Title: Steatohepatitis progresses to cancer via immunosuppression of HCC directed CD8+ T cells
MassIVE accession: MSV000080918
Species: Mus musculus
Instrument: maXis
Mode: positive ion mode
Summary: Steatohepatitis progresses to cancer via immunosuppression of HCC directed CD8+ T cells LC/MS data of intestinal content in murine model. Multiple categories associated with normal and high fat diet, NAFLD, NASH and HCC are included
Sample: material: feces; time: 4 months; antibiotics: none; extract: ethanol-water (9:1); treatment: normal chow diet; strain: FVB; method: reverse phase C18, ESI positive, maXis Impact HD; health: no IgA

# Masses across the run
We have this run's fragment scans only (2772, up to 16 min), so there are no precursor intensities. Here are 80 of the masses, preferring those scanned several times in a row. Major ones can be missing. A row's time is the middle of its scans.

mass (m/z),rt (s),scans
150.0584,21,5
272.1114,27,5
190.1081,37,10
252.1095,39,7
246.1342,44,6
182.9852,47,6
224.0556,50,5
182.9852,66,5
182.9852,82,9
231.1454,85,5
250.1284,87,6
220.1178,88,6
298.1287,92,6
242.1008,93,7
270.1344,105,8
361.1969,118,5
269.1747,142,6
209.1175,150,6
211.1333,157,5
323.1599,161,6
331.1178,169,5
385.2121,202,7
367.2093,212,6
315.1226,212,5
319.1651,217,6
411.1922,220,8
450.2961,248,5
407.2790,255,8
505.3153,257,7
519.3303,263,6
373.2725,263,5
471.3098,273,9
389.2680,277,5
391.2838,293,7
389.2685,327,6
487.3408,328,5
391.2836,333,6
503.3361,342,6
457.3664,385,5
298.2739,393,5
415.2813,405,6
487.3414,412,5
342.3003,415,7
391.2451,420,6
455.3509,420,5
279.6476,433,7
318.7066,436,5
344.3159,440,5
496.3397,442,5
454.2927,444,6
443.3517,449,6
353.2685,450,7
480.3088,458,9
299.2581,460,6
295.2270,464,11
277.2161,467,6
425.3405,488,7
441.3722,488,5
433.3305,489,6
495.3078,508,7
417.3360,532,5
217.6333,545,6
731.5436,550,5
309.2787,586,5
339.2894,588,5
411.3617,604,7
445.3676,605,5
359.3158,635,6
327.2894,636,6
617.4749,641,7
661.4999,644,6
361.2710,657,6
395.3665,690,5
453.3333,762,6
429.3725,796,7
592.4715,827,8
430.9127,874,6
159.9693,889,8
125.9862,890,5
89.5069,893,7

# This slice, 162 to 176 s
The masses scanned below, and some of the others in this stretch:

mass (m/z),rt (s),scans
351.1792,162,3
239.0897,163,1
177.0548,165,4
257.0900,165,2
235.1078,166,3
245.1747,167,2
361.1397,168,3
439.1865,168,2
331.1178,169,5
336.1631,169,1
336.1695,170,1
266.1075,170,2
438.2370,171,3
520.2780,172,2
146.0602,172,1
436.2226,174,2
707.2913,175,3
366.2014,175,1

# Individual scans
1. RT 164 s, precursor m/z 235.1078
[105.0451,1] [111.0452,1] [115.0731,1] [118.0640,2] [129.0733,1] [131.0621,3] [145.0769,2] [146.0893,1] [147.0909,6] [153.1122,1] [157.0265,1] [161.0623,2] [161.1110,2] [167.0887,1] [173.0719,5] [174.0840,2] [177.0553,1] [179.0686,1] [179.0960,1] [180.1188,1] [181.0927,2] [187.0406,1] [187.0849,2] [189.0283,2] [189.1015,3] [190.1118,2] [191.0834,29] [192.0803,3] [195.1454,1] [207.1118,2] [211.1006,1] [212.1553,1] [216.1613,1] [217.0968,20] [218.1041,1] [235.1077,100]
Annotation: The ion is C12H15N2O3+. This scan alone may not settle the call.

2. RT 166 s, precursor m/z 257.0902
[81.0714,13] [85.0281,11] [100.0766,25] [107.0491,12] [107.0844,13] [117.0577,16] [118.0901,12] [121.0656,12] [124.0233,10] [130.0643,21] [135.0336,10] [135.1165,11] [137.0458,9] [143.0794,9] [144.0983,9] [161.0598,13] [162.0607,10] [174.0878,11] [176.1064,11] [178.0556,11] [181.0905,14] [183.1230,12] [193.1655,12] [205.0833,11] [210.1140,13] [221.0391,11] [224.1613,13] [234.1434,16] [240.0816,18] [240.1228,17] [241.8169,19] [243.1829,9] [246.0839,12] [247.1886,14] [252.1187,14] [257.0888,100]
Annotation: The ion is C12H14N2NaO3+. This ion alone may not settle the call.

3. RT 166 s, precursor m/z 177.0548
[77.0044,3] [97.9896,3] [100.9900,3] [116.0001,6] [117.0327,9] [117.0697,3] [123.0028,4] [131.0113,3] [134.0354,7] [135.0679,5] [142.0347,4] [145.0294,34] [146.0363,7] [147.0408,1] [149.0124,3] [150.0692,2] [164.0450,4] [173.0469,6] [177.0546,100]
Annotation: Likely formula C10H8O3 ([M+H]+, ion C10H9O3+).

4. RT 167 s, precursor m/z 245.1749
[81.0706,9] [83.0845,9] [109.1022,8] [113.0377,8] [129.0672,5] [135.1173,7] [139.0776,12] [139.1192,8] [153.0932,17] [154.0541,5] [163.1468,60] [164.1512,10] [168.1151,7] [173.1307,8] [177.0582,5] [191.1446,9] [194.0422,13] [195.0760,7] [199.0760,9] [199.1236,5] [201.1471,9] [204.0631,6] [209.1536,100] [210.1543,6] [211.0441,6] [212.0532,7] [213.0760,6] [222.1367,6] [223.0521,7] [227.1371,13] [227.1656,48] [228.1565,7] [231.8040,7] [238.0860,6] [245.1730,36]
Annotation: Likely formula C13H24O4 ([M+H]+, ion C13H25O4+).

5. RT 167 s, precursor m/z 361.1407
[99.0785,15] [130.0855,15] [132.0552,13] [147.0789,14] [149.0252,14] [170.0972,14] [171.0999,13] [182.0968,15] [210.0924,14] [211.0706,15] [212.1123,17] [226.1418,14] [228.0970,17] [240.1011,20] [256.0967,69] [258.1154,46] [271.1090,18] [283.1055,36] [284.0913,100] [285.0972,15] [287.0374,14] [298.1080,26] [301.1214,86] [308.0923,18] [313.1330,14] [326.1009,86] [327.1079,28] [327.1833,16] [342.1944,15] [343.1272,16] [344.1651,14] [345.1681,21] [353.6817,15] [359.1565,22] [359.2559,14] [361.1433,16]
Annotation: Best ion formula, uncertain: C18H21N2O6+. This scan alone may not settle the call.

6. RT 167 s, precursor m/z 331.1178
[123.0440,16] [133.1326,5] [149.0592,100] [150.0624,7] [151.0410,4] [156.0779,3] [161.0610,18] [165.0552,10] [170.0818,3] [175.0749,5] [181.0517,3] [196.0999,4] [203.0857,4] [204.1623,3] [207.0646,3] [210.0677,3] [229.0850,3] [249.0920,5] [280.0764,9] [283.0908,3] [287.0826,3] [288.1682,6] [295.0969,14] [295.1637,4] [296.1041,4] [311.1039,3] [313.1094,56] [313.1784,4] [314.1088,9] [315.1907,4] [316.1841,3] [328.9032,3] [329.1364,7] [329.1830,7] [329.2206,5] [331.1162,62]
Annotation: The ion is C18H19O6+. This scan alone may not settle the call. Estimated probability 0.93.

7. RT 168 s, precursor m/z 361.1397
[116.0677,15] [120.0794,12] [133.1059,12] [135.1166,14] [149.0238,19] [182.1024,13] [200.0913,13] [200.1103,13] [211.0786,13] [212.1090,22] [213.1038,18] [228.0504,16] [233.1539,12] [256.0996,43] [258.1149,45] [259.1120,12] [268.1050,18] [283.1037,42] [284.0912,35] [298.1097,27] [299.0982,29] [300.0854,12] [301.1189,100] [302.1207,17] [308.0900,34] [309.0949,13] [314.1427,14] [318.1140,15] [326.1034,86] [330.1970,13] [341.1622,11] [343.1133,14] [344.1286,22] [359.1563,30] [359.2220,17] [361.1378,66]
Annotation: Best ion formula, uncertain: C18H21N2O6+. This scan alone may not settle the call.

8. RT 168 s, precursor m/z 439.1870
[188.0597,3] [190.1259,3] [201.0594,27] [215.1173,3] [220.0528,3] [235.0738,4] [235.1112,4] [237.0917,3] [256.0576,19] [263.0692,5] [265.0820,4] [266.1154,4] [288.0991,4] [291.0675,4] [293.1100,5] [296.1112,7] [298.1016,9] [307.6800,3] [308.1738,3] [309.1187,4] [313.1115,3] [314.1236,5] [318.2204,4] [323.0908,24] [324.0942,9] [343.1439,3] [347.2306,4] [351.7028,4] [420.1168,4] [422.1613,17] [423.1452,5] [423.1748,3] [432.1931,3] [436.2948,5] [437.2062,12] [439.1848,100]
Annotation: Best ion formula, uncertain: C24H27N2O6+.

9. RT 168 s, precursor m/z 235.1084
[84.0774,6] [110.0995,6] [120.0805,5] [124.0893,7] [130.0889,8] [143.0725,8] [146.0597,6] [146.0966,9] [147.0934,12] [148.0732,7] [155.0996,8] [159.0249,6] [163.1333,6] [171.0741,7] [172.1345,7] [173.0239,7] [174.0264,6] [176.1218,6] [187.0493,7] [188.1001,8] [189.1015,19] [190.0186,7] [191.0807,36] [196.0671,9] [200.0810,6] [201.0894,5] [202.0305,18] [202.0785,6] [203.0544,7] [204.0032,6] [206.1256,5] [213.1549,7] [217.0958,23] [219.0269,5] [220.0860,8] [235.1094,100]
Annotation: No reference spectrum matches. Formula candidates: C12H15N2O3+, score 0.75. If right, neutral C12H14N2O3, [M+H]+. Mass differences fit CH2O2 to 189.1015. Small ions: 146.0966 C10H12N+, 120.0805 C8H10N+.

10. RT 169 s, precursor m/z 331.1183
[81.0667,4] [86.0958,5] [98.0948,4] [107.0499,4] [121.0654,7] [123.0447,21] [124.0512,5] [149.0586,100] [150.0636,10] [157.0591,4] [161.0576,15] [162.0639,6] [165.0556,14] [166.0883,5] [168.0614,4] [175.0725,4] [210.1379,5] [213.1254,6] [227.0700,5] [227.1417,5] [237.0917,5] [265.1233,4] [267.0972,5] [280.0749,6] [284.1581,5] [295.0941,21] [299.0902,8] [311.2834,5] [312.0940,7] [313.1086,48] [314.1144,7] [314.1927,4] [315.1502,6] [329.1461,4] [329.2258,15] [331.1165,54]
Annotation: The ion is C18H19O6+. This scan alone may not settle the call. Estimated probability 0.93.

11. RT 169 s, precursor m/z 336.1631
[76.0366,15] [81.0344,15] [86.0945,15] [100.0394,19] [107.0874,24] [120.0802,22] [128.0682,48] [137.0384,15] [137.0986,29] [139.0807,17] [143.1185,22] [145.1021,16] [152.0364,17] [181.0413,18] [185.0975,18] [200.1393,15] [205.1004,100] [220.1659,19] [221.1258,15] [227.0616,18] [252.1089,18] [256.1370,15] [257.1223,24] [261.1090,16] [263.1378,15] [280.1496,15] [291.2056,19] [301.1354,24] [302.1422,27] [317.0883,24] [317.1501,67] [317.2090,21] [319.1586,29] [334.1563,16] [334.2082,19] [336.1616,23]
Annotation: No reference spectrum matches. Formula: undetermined. Small ions: 143.1185 C7H15N2O+, 120.0802 C8H10N+, 100.0394 C4H6NO2+.

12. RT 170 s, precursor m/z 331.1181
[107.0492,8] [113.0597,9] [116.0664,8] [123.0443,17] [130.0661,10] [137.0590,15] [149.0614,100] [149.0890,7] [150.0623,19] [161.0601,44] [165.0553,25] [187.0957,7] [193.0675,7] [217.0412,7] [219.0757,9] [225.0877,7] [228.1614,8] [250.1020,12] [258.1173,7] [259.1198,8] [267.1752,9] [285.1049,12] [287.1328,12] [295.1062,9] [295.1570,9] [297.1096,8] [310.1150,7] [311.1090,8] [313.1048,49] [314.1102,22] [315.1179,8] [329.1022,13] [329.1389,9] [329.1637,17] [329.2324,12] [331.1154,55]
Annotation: Likely formula C18H18O6 ([M+H]+, ion C18H19O6+).

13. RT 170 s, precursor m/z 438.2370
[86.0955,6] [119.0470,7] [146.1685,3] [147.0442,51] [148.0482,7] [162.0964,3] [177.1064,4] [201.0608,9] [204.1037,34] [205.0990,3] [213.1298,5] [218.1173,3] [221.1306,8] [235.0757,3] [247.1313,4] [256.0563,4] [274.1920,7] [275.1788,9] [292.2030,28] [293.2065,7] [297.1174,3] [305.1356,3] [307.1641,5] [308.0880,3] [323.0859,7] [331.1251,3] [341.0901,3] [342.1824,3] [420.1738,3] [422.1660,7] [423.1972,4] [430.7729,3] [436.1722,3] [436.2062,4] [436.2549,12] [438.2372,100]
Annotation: [M+H]+ of C25H31N3O4, probably Dicoumaroyl Spermidine, O=C(C=Cc1ccc(O)cc1)NCCCCNCCCNC(=O)C=Cc1ccc(O)cc1. This scan alone may not settle the call. Estimated probability 0.74.
Possible structures for C25H31N3O4 [M+H]+ (probability):
Dicoumaroyl Spermidine, O=C(C=Cc1ccc(O)cc1)NCCCCNCCCNC(=O)C=Cc1ccc(O)cc1, p=74%
other, p=26%

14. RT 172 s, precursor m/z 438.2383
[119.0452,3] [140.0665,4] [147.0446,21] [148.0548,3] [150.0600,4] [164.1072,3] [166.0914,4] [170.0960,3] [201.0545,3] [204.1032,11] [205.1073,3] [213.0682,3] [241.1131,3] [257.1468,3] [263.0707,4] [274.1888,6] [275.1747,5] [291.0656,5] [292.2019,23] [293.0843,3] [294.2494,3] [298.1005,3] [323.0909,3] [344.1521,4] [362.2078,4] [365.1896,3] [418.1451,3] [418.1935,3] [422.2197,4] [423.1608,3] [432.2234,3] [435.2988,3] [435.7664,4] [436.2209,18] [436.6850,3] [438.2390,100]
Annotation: [M+H]+ of C25H31N3O4, probably Dicoumaroyl Spermidine, O=C(C=Cc1ccc(O)cc1)NCCCCNCCCNC(=O)C=Cc1ccc(O)cc1.

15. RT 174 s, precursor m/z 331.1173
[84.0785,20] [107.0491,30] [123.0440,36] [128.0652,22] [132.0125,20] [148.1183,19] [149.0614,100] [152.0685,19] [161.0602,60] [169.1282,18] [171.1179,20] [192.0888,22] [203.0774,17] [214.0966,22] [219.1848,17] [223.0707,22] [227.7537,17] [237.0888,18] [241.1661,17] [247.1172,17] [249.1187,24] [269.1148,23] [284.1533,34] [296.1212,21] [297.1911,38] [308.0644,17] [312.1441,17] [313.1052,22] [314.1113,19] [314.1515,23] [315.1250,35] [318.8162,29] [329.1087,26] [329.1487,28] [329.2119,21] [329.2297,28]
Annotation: Best ion formula, uncertain: C18H19O6+. Much of the strong signal is not assigned to this ion.

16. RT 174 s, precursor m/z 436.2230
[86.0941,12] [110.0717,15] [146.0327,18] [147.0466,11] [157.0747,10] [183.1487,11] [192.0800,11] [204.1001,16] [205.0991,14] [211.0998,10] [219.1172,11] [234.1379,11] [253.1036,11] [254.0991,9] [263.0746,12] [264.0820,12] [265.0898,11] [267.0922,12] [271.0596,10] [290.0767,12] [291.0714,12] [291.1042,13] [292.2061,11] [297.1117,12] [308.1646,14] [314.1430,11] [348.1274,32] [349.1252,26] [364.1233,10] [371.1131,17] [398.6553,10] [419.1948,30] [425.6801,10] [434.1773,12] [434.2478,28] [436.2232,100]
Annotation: Best ion formula, uncertain: C25H30N3O4+. This scan alone may not settle the call.

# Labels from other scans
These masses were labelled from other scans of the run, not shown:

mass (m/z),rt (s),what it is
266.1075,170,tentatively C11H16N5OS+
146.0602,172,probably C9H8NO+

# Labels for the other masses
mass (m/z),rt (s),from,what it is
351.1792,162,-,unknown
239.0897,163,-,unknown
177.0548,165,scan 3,probably C10H8O3 [M+H]+
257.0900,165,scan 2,probably C12H14N2NaO3+
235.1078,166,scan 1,probably C12H15N2O3+
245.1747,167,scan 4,probably C13H24O4 [M+H]+
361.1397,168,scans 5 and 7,tentatively C18H21N2O6+
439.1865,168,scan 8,tentatively C24H27N2O6+
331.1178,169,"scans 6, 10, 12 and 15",probably C18H18O6 [M+H]+
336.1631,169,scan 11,unknown
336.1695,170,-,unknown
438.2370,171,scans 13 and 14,"likely Dicoumaroyl Spermidine, C25H31N3O4 [M+H]+"
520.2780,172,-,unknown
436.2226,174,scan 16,tentatively C25H30N3O4+
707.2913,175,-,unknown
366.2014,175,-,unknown